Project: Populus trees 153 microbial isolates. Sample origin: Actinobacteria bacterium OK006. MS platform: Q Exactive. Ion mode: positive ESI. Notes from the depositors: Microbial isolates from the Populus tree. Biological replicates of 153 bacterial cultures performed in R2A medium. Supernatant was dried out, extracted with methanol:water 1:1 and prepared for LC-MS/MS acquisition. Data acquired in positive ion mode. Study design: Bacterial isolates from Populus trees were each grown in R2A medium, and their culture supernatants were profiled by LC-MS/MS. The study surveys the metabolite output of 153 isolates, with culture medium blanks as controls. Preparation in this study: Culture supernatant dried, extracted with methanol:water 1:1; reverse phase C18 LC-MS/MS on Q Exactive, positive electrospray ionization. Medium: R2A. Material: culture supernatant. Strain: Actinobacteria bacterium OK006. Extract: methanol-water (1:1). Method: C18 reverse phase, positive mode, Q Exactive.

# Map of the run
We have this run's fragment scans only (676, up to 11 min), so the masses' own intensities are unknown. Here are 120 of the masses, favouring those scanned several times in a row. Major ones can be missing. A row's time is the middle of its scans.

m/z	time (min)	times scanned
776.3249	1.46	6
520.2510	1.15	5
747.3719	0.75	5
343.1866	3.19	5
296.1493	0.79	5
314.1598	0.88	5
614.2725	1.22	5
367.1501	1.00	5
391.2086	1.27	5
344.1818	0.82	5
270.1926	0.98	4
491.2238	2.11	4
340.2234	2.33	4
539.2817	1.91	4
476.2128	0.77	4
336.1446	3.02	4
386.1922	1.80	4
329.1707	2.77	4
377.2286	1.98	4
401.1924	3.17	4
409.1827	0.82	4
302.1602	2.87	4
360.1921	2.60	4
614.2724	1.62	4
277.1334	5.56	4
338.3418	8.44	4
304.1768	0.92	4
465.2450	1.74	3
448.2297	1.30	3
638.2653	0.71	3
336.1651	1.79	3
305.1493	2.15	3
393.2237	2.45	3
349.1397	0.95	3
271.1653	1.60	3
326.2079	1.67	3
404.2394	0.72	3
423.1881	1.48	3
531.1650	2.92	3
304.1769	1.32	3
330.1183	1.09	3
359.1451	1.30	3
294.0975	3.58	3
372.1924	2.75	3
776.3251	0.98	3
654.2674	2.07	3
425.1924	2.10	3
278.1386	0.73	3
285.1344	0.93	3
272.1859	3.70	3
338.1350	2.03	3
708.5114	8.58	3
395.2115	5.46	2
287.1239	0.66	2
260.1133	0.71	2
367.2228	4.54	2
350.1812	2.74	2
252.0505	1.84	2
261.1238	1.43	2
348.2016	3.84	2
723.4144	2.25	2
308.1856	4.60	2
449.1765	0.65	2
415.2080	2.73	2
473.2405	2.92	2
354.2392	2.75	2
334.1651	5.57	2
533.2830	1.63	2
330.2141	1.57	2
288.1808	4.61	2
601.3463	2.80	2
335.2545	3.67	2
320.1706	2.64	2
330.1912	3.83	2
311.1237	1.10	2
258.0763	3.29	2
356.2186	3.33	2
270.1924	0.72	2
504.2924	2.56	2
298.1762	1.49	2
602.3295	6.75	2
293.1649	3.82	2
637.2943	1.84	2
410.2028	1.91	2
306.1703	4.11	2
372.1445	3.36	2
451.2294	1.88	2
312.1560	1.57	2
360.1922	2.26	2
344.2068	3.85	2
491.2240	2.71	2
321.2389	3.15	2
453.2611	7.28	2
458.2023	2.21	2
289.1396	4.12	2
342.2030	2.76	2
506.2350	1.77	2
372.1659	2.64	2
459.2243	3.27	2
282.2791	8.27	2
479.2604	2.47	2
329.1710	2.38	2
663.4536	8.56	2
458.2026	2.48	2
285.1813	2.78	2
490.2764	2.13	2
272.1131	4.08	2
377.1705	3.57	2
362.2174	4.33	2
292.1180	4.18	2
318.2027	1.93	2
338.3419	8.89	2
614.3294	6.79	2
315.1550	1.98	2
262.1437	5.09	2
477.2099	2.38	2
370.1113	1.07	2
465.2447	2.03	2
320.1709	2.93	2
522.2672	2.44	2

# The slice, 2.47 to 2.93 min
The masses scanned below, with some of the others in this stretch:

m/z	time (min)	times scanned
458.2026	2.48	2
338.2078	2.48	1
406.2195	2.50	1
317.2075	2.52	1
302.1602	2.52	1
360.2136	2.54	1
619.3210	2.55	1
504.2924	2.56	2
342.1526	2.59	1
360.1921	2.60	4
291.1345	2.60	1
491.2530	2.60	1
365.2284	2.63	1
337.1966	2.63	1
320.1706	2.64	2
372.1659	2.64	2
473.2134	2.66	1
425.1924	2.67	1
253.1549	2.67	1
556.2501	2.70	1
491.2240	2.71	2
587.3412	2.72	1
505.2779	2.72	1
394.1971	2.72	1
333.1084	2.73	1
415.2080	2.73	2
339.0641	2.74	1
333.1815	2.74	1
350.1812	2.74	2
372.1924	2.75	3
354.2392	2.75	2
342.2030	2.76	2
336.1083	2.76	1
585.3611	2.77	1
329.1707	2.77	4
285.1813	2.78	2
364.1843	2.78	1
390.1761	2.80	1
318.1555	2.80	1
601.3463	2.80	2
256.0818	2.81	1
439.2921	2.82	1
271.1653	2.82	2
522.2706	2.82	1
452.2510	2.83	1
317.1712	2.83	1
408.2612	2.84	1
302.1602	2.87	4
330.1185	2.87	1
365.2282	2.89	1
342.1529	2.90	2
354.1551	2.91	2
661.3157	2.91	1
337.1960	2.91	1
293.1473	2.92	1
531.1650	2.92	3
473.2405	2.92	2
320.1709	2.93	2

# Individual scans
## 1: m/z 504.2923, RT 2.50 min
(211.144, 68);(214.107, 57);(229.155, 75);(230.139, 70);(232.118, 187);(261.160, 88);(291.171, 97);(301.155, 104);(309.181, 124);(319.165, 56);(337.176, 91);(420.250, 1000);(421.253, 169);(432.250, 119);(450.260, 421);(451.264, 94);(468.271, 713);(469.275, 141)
Losses from the precursor: 2 H2O to 468.271, 3 H2O to 450.260.

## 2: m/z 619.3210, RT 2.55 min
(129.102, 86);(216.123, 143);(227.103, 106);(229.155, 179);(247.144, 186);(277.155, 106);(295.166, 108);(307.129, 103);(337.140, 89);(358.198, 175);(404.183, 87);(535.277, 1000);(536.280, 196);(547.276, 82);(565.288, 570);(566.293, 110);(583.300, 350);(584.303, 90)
Losses from the precursor: 2 H2O to 583.300. By mass alone: 129.102 C6H13N2O+.

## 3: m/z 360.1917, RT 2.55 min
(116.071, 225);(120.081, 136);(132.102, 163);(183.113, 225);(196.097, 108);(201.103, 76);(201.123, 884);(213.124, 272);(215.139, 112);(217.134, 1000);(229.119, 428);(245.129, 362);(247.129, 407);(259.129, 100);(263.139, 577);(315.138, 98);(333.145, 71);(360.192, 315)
Probably not a sample metabolite as such: calcium adduct ion, CaC15H32N2O5+.

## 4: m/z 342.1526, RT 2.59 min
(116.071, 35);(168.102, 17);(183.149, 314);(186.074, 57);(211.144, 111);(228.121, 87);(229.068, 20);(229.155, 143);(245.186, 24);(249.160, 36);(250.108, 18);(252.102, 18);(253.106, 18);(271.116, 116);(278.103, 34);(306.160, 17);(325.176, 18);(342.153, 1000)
Ion formula C14H25NNaO7+; adduct and structure open. This ion alone may not settle the call.

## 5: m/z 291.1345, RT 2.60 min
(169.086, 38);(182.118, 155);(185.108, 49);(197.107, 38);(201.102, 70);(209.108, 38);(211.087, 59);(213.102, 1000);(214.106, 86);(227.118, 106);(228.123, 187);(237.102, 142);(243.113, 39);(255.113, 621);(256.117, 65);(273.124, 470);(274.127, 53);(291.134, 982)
Likely formula C15H18N2O4 ([M+H]+, ion C15H19N2O4+).
Annotated peaks:
- 182.118 C10H16NO2+ loss of C5H3NO2
- 185.108 C12H13N2+ loss of C3H6O4
- 201.102 C12H13N2O+ loss of C3H6O3
- 211.087 C13H11N2O+
- 213.102 C13H13N2O+ loss of C2H6O3
- 227.118 C14H15N2O+ loss of CH2O2 + H2O
- 237.102 C15H13N2O+ loss of 3 H2O
- 255.113 C15H15N2O2+ loss of 2 H2O
- 273.124 C15H17N2O3+ loss of H2O
- 291.134 precursor

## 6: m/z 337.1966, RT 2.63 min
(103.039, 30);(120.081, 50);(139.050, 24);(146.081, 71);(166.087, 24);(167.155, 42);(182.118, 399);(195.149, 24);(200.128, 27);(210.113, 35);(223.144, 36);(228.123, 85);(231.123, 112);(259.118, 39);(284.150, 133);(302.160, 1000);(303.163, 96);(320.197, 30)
Likely formula C14H25NO7 ([M+NH4]+, ion C14H29N2O7+). Likely class: Carboxylic acids and derivatives.
Annotated peaks:
- 120.081 C8H10N+
- 146.081 C6H12NO3+ loss of C8H17NO4
- 167.155 C10H19N2+ loss of C4H10O7
- 182.118 C10H16NO2+
- 228.123 C11H18NO4+
- 231.123 C11H19O5+ loss of C3H10N2O2
- 284.150 C14H22NO5+ loss of 2 H2O + NH3
- 302.160 C14H24NO6+ loss of H2O + NH3

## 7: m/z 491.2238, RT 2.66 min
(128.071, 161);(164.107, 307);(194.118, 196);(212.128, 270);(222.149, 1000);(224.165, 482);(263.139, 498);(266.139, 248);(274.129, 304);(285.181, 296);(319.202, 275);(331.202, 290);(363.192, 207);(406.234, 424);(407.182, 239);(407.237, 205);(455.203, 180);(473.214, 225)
Losses from the precursor: H2O to 473.214, 2 H2O to 455.203. Ranked ion formulas (unconfirmed): C21H35N2O11+, score 0.82. If right, neutral C21H34N2O11, [M+H]+. If C21H35N2O11+: fragments: 473.214 C21H33N2O10+, 455.203 C21H31N2O9+, 407.182 C20H27N2O7+, 363.192 C19H27N2O5+, 331.202 C19H27N2O3+, 319.202 C18H27N2O3+, 285.181 C14H25N2O4+, 274.129 C12H20NO6+, 266.139 C14H20NO4+, 263.139 C14H19N2O3+, 224.165 C13H22NO2+, 222.149 C13H20NO2+, 212.128 C11H18NO3+, 194.118 C11H16NO2+, 164.107 C10H14NO+, 128.071 C6H10NO2+.

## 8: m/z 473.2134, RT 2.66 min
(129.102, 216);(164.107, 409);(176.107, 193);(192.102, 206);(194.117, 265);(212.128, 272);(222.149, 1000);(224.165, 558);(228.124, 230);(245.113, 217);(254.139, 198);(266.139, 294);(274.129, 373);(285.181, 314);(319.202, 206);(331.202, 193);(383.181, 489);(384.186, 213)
Ranked ion formulas (unconfirmed): C21H33N2O10+, score 0.70. If C21H33N2O10+: assigned ions: 383.181 C18H27N2O7+, 331.202 C19H27N2O3+, 319.202 C18H27N2O3+, 285.181 C14H25N2O4+, 274.129 C12H20NO6+, 266.139 C14H20NO4+, 254.139 C13H20NO4+, 245.113 C10H17N2O5+, 228.124 C11H18NO4+, 224.165 C13H22NO2+, 222.149 C13H20NO2+, 212.128 C11H18NO3+, 194.117 C11H16NO2+, 192.102 C11H14NO2+, 176.107 C11H14NO+, 164.107 C10H14NO+, 129.102 C6H13N2O+.

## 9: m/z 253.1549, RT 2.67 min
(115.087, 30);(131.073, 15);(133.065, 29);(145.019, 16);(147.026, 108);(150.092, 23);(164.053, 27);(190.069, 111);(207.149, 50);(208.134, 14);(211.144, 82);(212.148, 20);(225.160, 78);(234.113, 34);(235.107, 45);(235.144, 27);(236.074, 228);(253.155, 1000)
Ion formula C13H21N2O3+; adduct and structure open. A better scan would help confirm this.

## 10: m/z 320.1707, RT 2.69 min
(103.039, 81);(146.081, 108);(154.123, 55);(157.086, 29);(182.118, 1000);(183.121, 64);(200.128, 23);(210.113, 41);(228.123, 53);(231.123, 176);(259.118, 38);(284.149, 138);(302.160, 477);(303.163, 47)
Elutes with scan 6, and the two masses fit one molecule, C14H25NO7, as [M+NH4]+ there and [M+H]+ here. That would make the ion C14H26NO7+.
Annotated peaks:
- 103.039 C4H7O3+
- 146.081 C6H12NO3+ loss of C8H14O4
- 154.123 C9H16NO+ loss of C5H10O6
- 182.118 C10H16NO2+ loss of C4H10O5
- 210.113 C11H16NO3+
- 228.123 C11H18NO4+ loss of C3H8O3
- 231.123 C11H19O5+ loss of C3H7NO2
- 284.149 C14H22NO5+ loss of 2 H2O
- 302.160 C14H24NO6+ loss of H2O

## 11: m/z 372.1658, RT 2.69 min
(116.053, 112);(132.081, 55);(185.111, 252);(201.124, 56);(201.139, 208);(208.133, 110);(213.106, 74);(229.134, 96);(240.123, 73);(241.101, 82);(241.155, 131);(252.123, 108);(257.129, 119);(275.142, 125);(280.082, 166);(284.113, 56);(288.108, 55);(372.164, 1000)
Ion formula C17H26NO8+; adduct and structure open. A better scan would help confirm this.

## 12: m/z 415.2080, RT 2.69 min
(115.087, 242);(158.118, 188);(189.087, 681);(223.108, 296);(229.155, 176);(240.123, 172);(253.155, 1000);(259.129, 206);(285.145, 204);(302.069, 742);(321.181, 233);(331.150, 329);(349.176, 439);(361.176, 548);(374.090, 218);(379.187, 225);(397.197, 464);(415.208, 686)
Likely formula C19H30N2O8 ([M+H]+, ion C19H31N2O8+).
Annotated peaks:
- 115.087 C5H11N2O+
- 158.118 C8H16NO2+
- 189.087 C7H13N2O4+
- 223.108 C11H15N2O3+ loss of C8H16O5
- 229.155 C11H21N2O3+ loss of C8H10O5
- 240.123 C12H18NO4+ loss of C7H13NO4
- 253.155 C13H21N2O3+ loss of C6H10O5
- 259.129 C11H19N2O5+ loss of C8H12O3
- 285.145 C13H21N2O5+ loss of C6H10O3
- 321.181 C17H25N2O4+ loss of C2H6O4
- 331.150 C14H23N2O7+ loss of C5H8O
- 349.176 C18H25N2O5+
- 361.176 C19H25N2O5+ loss of 3 H2O
- 379.187 C19H27N2O6+ loss of 2 H2O
- 397.197 C19H29N2O7+ loss of H2O
- 415.208 precursor

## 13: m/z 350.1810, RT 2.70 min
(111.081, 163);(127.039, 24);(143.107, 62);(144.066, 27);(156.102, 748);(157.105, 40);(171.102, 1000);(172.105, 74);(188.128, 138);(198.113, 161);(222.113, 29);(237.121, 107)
Likely formula C15H27NO8 ([M+H]+, ion C15H28NO8+).
Annotated peaks:
- 111.081 C7H11O+
- 143.107 C8H15O2+
- 156.102 C8H14NO2+ loss of C7H14O6
- 171.102 C9H15O3+ loss of C6H13NO5
- 188.128 C9H18NO3+ loss of C6H10O5
- 198.113 C10H16NO3+ loss of C5H12O5
Possible structures for C15H27NO8 [M+H]+ (probability):
- COC(=O)CCCCCCC(=O)NC1OC(CO)C(O)C(O)C1O (in silico): 0.10
- not listed: 0.90

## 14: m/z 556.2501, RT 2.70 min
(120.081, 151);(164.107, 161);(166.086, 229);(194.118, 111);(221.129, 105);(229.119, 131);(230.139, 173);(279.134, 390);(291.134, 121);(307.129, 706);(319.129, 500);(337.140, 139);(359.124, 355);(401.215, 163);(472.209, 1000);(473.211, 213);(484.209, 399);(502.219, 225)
Likely formula C25H37N3O11 ([M+H]+, ion C25H38N3O11+). A better scan would help confirm this.
Annotated peaks:
- 120.081 C8H10N+
- 164.107 C10H14NO+
- 166.086 C9H12NO2+
- 194.118 C11H16NO2+
- 221.129 C12H17N2O2+
- 229.119 C10H17N2O4+
- 230.139 C11H20NO4+
- 279.134 C14H19N2O4+
- 291.134 C15H19N2O4+
- 307.129 C15H19N2O5+
- 319.129 C16H19N2O5+
- 337.140 C16H21N2O6+
- 401.215 C15H33N2O10+ loss of C10H5NO
- 472.209 C24H30N3O7+
- 484.209 C25H30N3O7+
- 502.219 C25H32N3O8+ loss of 3 H2O

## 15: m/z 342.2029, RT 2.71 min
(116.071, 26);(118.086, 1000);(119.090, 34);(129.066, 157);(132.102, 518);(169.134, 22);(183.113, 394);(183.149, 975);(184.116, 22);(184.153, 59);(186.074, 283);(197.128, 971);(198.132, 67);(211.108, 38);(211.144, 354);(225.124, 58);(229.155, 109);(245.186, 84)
Likely formula C16H27N3O5 ([M+H]+, ion C16H28N3O5+).
Annotated peaks:
- 118.086 C5H12NO2+
- 129.066 C5H9N2O2+
- 132.102 C6H14NO2+
- 183.113 C9H15N2O2+ loss of C7H13NO3
- 183.149 C10H19N2O+ loss of C6H9NO4
- 197.128 C10H17N2O2+ loss of C6H11NO3
- 211.144 C11H19N2O2+ loss of C5H9NO3
- 225.124 C11H17N2O3+ loss of C5H11NO2
- 229.155 C11H21N2O3+ loss of C5H7NO2
- 245.186 C12H25N2O3+ loss of C4H3NO2

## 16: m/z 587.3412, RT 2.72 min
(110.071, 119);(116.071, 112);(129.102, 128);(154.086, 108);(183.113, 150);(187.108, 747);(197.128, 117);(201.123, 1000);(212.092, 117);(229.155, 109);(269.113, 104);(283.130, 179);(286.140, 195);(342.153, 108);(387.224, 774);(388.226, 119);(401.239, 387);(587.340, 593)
By mass alone: 154.086 C8H12NO2+, 129.102 C6H13N2O+, 116.071 C5H10NO2+, 110.071 C5H8N3+. Ranked ion formulas (unconfirmed): C26H47N6O9+, score 0.20. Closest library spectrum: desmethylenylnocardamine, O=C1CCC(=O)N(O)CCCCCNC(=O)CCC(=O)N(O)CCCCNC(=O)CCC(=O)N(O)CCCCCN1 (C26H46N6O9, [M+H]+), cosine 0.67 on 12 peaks; too weak to name it.

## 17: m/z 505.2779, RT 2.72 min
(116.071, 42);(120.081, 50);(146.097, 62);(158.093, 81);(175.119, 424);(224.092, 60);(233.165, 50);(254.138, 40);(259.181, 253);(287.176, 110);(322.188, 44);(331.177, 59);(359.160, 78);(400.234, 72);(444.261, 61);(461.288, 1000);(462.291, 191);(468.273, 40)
Likely formula C24H36N6O6 ([M+H]+, ion C24H37N6O6+).
Annotated peaks:
- 116.071 C5H10NO2+
- 120.081 C8H10N+
- 146.097 C10H12N+
- 158.093 C6H12N3O2+
- 175.119 C6H15N4O2+
- 224.092 C11H14NO4+
- 233.165 C14H21N2O+
- 254.138 C13H20NO4+
- 259.181 C16H23N2O+
- 287.176 C17H23N2O2+
- 322.188 C15H24N5O3+ loss of C9H13NO3
- 331.177 C17H23N4O3+ loss of C7H14N2O3
- 359.160 C19H23N2O5+ loss of C5H14N4O
- 400.234 C21H30N5O3+ loss of C3H7NO3
- 444.261 C23H34N5O4+ loss of CH3NO2
- 461.288 C23H37N6O4+ loss of CO2

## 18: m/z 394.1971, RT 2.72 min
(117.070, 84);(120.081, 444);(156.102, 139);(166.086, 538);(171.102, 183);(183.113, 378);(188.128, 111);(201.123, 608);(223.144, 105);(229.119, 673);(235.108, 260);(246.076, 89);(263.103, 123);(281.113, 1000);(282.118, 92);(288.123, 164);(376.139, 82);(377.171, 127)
Tentatively Leu-Asp-Phe, CC(C)CC(N)C(=O)NC(CC(=O)O)C(=O)NC(Cc1ccccc1)C(=O)O or a related isomer (C19H27N3O6, [M+H]+).
Annotated peaks:
- 117.070 C9H9+
- 120.081 C8H10N+
- 156.102 C8H14NO2+
- 166.086 C9H12NO2+
- 171.102 C9H15O3+
- 183.113 C9H15N2O2+
- 188.128 C9H18NO3+
- 201.123 C9H17N2O3+ loss of C10H11NO3
- 223.144 C12H19N2O2+ loss of C7H9NO4
- 229.119 C10H17N2O4+ loss of C9H11NO2
- 235.108 C12H15N2O3+ loss of C7H13NO3
- 246.076 C13H12NO4+ loss of C6H16N2O2
- 263.103 C13H15N2O4+ loss of C6H13NO2
- 281.113 C13H17N2O5+ loss of C6H11NO
- 288.123 C16H18NO4+ loss of C3H10N2O2
- 377.171 C19H25N2O6+ loss of NH3

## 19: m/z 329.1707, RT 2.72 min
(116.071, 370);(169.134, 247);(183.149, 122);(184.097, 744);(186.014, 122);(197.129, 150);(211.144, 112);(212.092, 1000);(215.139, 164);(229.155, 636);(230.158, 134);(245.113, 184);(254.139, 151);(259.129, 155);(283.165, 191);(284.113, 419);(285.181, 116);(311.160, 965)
Likely formula C15H24N2O6 ([M+H]+, ion C15H25N2O6+).
Annotated peaks:
- 116.071 C5H10NO2+
- 169.134 C9H17N2O+ loss of C6H8O5
- 183.149 C10H19N2O+ loss of C5H6O5
- 184.097 C9H14NO3+ loss of C6H11NO3
- 197.129 C10H17N2O2+ loss of C5H8O4
- 211.144 C11H19N2O2+ loss of C4H6O4
- 212.092 C10H14NO4+ loss of C5H11NO2
- 215.139 C10H19N2O3+ loss of C5H6O3
- 229.155 C11H21N2O3+ loss of C4H4O3
- 245.113 C10H17N2O5+ loss of C5H8O
- 254.139 C13H20NO4+ loss of C2H5NO2
- 259.129 C11H19N2O5+ loss of C4H6O
- 283.165 C14H23N2O4+ loss of CH2O2
- 284.113 C13H18NO6+ loss of C2H7N
- 285.181 C14H25N2O4+ loss of CO2
- 311.160 C15H23N2O5+ loss of H2O

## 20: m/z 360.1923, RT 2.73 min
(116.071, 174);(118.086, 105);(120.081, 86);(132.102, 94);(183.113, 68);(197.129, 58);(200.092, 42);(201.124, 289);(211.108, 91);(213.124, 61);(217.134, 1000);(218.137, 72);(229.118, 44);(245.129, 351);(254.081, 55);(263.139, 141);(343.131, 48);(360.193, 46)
Likely formula C19H25N3O4 ([M+H]+, ion C19H26N3O4+). Likely class: Polypeptides.
Annotated peaks:
- 116.071 C5H10NO2+
- 118.086 C5H12NO2+
- 120.081 C8H10N+
- 132.102 C6H14NO2+
- 183.113 C9H15N2O2+ loss of C10H11NO2
- 197.129 C10H17N2O2+ loss of C9H9NO2
- 200.092 C9H14NO4+ loss of C10H12N2
- 201.124 C9H17N2O3+ loss of C10H9NO
- 211.108 C10H15N2O3+ loss of C9H11NO
- 213.124 C10H17N2O3+ loss of C9H9NO
- 217.134 C13H17N2O+ loss of C6H9NO3
- 229.118 C10H17N2O4+ loss of C9H9N
- 245.129 C14H17N2O2+ loss of C5H9NO2
- 263.139 C14H19N2O3+ loss of C5H7NO
- 360.193 precursor
Possible structures for C19H25N3O4 [M+H]+ (probability):
- Pro-Phe-Pro, O=C(NC(Cc1ccccc1)C(=O)N1CCCC1C(=O)O)C1CCCN1: 0.46
- Phe-Pro-Pro, NC(Cc1ccccc1)C(=O)N1CCCC1C(=O)N1CCCC1C(=O)O: 0.19
- not listed: 0.35

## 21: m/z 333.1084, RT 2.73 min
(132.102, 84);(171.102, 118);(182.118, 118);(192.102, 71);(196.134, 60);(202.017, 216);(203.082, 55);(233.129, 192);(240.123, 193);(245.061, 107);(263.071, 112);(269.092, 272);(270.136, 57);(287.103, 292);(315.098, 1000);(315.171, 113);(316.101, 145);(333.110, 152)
Likely formula C16H16N2O6 ([M+H]+, ion C16H17N2O6+).
Annotated peaks:
- 192.102 C11H14NO2+ loss of C5H3NO4
- 203.082 C11H11N2O2+ loss of C5H6O4
- 233.129 C13H17N2O2+ loss of C3O4
- 269.092 C15H13N2O3+ loss of CH2O2 + H2O
- 287.103 C15H15N2O4+ loss of CH2O2
- 315.098 C16H15N2O5+ loss of H2O
- 333.110 precursor
Possible structures for C16H16N2O6 [M+H]+ (probability):
- O=C(O)CCC(=O)C(=O)NC(Cc1c[nH]c2ccccc12)C(=O)O (in silico): 0.07
- O=C(O)CCC1(C(=O)O)NC(C(=O)O)Cc2c1[nH]c1ccccc21: 0.04
- not listed: 0.89

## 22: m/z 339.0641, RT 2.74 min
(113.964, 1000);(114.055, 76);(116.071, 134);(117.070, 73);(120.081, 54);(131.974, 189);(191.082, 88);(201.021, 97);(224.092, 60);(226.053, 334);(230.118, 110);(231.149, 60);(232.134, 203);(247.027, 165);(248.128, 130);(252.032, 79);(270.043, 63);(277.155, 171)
By mass alone: 120.081 C8H10N+, 117.070 C9H9+, 116.071 C5H10NO2+, 114.055 C5H8NO2+. Ranked ion formulas (unconfirmed): C14H18Cl2N2NaO2+, score 0.09.

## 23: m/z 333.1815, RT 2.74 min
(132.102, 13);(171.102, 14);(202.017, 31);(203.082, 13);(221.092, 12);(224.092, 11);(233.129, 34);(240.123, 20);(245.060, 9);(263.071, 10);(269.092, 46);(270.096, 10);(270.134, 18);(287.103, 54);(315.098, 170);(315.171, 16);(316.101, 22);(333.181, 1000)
By mass alone: 171.102 C9H15O3+, 132.102 C6H14NO2+.

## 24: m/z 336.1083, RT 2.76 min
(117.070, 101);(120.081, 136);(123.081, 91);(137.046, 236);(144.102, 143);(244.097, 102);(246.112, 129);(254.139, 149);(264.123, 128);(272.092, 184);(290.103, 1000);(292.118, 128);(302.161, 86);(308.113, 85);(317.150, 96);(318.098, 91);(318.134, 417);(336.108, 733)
Best ion formula, uncertain: C16H18NO7+.
Annotated peaks:
- 117.070 C9H9+
- 120.081 C8H10N+
- 123.081 C8H11O+
- 244.097 C14H14NO3+ loss of C2H4O4
- 246.112 C14H16NO3+ loss of C2H2O4
- 264.123 C14H18NO4+ loss of C2O3
- 272.092 C15H14NO4+ loss of CH2O2 + H2O
- 290.103 C15H16NO5+ loss of CH2O2
- 292.118 C15H18NO5+ loss of CO2
- 308.113 C15H18NO6+ loss of CO
- 318.098 C16H16NO6+ loss of H2O
- 336.108 precursor
Possible structures for C16H17NO7 [M+H]+ (probability):
- Salfredin A7, CC(C(=O)O)C1Cc2c(cc3c(c2O)CN(C(C)C(=O)O)C3=O)O1: 0.27
- not listed: 0.73

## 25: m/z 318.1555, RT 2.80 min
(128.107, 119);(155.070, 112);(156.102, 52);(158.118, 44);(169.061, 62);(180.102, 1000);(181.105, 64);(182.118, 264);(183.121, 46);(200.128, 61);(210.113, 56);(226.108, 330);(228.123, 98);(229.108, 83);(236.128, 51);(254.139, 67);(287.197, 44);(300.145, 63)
Likely formula C14H23NO7 ([M+H]+, ion C14H24NO7+). Likely class: Carboxylic acids and derivatives.
Annotated peaks:
- 128.107 C7H14NO+ loss of C7H10O6
- 155.070 C8H11O3+ loss of C6H13NO4
- 156.102 C8H14NO2+ loss of C6H10O5
- 158.118 C8H16NO2+ loss of C6H8O5
- 180.102 C10H14NO2+ loss of C4H10O5
- 182.118 C10H16NO2+ loss of C4H8O5
- 200.128 C10H18NO3+ loss of C4H6O4
- 210.113 C11H16NO3+ loss of C3H8O4
- 226.108 C11H16NO4+ loss of C3H8O3
- 228.123 C11H18NO4+ loss of C3H6O3
- 229.108 C11H17O5+ loss of C3H7NO2
- 236.128 C13H18NO3+
- 254.139 C13H20NO4+ loss of CH2O2 + H2O
- 300.145 C14H22NO6+ loss of H2O

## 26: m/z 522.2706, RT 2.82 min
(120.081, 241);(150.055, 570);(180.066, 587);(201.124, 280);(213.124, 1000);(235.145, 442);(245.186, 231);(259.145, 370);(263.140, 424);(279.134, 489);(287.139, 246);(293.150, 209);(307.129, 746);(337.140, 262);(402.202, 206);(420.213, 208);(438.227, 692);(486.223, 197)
Best ion formula, uncertain: C27H40NO9+. The call may need more than this one scan.

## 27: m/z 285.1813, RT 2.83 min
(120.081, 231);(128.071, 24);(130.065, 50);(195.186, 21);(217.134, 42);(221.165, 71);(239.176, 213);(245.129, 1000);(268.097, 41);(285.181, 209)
Best ion formula, uncertain: C14H25N2O4+. A better scan would help confirm this. Much of the strong signal is not assigned to this ion.

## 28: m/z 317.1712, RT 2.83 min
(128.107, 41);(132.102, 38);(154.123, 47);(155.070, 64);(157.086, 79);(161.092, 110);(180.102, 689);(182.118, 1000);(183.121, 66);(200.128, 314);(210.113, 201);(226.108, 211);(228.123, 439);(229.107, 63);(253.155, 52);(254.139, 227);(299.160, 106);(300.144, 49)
Likely formula C14H24N2O6 ([M+H]+, ion C14H25N2O6+). Likely class: Carboxylic acids and derivatives.
Annotated peaks:
- 128.107 C7H14NO+ loss of C7H11NO5
- 154.123 C9H16NO+ loss of C5H9NO5
- 155.070 C8H11O3+ loss of C6H14N2O3
- 157.086 C8H13O3+ loss of C6H12N2O3
- 161.092 C6H13N2O3+ loss of C8H12O3
- 180.102 C10H14NO2+ loss of C4H11NO4
- 182.118 C10H16NO2+ loss of C4H9NO4
- 200.128 C10H18NO3+ loss of C4H7NO3
- 210.113 C11H16NO3+ loss of C3H9NO3
- 226.108 C11H16NO4+ loss of C3H9NO2
- 228.123 C11H18NO4+ loss of C3H7NO2
- 229.107 C11H17O5+ loss of C3H8N2O
- 253.155 C13H21N2O3+ loss of CH2O2 + H2O
- 254.139 C13H20NO4+ loss of CH5NO2
- 299.160 C14H23N2O5+ loss of H2O
- 300.144 C14H22NO6+ loss of NH3

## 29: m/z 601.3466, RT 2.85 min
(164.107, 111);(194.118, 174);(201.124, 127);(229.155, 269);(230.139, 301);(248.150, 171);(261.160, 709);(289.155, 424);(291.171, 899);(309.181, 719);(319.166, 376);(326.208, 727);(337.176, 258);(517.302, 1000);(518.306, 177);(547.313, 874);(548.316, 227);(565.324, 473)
Likely formula C28H48N4O10 ([M+H]+, ion C28H49N4O10+).
Annotated peaks:
- 164.107 C10H14NO+
- 194.118 C11H16NO2+
- 201.124 C9H17N2O3+
- 229.155 C11H21N2O3+
- 230.139 C11H20NO4+
- 248.150 C11H22NO5+
- 261.160 C15H21N2O2+
- 289.155 C16H21N2O3+
- 291.171 C16H23N2O3+
- 309.181 C16H25N2O4+
- 319.166 C17H23N2O4+
- 326.208 C16H28N3O4+
- 337.176 C17H25N2O5+
- 547.313 C28H43N4O7+ loss of 3 H2O
- 565.324 C28H45N4O8+ loss of 2 H2O

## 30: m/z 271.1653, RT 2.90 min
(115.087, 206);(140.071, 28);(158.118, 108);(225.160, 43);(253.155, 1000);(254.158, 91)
Likely formula C13H22N2O4 ([M+H]+, ion C13H23N2O4+).
Annotated peaks:
- 115.087 C5H11N2O+ loss of C8H12O3
- 158.118 C8H16NO2+ loss of C5H7NO2
- 225.160 C12H21N2O2+ loss of CH2O2
- 253.155 C13H21N2O3+ loss of H2O

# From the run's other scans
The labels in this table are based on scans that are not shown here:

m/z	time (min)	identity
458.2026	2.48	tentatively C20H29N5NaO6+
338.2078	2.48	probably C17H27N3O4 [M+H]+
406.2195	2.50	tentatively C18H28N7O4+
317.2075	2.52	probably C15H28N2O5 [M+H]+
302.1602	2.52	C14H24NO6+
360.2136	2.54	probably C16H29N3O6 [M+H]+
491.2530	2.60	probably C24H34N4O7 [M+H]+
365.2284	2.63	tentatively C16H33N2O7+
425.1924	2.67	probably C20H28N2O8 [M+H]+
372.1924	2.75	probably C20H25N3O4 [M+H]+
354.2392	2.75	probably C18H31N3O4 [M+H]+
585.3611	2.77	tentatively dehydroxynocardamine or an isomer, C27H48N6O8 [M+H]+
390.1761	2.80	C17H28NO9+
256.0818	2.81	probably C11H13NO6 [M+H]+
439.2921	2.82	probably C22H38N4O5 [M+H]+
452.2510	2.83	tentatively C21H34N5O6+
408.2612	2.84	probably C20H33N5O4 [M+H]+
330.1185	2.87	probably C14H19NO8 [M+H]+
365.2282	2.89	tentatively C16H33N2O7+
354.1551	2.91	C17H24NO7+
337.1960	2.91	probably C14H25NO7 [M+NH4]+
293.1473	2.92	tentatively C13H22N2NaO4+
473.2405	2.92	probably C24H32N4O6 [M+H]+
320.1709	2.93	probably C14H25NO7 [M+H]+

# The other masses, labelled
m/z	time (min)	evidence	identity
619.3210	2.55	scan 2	not assigned
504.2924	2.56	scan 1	not assigned
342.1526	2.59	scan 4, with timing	probably [M+Na]+ of the molecule that gives 320.1706 (C14H25NO7)
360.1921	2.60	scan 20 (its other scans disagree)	probably C19H25N3O4 [M+H]+
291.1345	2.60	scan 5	probably C15H18N2O4 [M+H]+
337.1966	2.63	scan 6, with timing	probably [M+NH4]+ of the molecule that gives 320.1706 (C14H25NO7)
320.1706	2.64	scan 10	probably C14H25NO7 [M+H]+
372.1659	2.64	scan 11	probably C17H26NO8+
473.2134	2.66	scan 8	not assigned
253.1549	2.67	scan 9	probably C13H21N2O3+
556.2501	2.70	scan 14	probably C25H37N3O11 [M+H]+
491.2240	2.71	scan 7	not assigned
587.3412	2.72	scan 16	not assigned
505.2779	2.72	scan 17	probably C24H36N6O6 [M+H]+
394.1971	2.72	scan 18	tentatively Leu-Asp-Phe or an isomer, C19H27N3O6 [M+H]+
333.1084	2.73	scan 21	probably C16H16N2O6 [M+H]+
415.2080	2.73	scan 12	probably C19H30N2O8 [M+H]+
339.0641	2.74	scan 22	not assigned
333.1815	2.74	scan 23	not assigned
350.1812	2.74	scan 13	probably C15H27NO8 [M+H]+
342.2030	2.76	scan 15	probably C16H27N3O5 [M+H]+
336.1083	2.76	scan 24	tentatively C16H18NO7+
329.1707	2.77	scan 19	probably C15H24N2O6 [M+H]+
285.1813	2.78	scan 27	tentatively C14H25N2O4+ (the spectrum may be mixed)
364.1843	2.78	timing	probably [M+Na]+ of the molecule that gives 342.2030 (C16H27N3O5)
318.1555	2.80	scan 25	probably C14H23NO7 [M+H]+
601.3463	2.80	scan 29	probably C28H48N4O10 [M+H]+
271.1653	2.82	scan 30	probably C13H22N2O4 [M+H]+
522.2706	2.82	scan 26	tentatively C27H40NO9+
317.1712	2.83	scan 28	probably C14H24N2O6 [M+H]+
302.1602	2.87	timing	probably [M+H-H2O]+ of the molecule that gives 320.1709 (C14H25NO7)
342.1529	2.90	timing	probably [M+Na]+ of the molecule that gives 320.1709 (C14H25NO7)
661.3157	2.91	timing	probably [2M+Na]+ of the molecule that gives 320.1709 (C14H25NO7)
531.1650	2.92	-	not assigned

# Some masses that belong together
- At 2.64 min, 3 masses probably come from one molecule, C14H25NO7: 320.1706 [M+H]+, 342.1526 [M+Na]+ and 337.1966 [M+NH4]+.
- At 2.76 min, 2 masses probably come from one molecule, C16H27N3O5: 342.2030 [M+H]+ and 364.1843 [M+Na]+.
- At 2.93 min, 4 masses probably come from one molecule, C14H25NO7: 320.1709 [M+H]+, 342.1529 [M+Na]+, 302.1602 [M+H-H2O]+ and 661.3157 [2M+Na]+.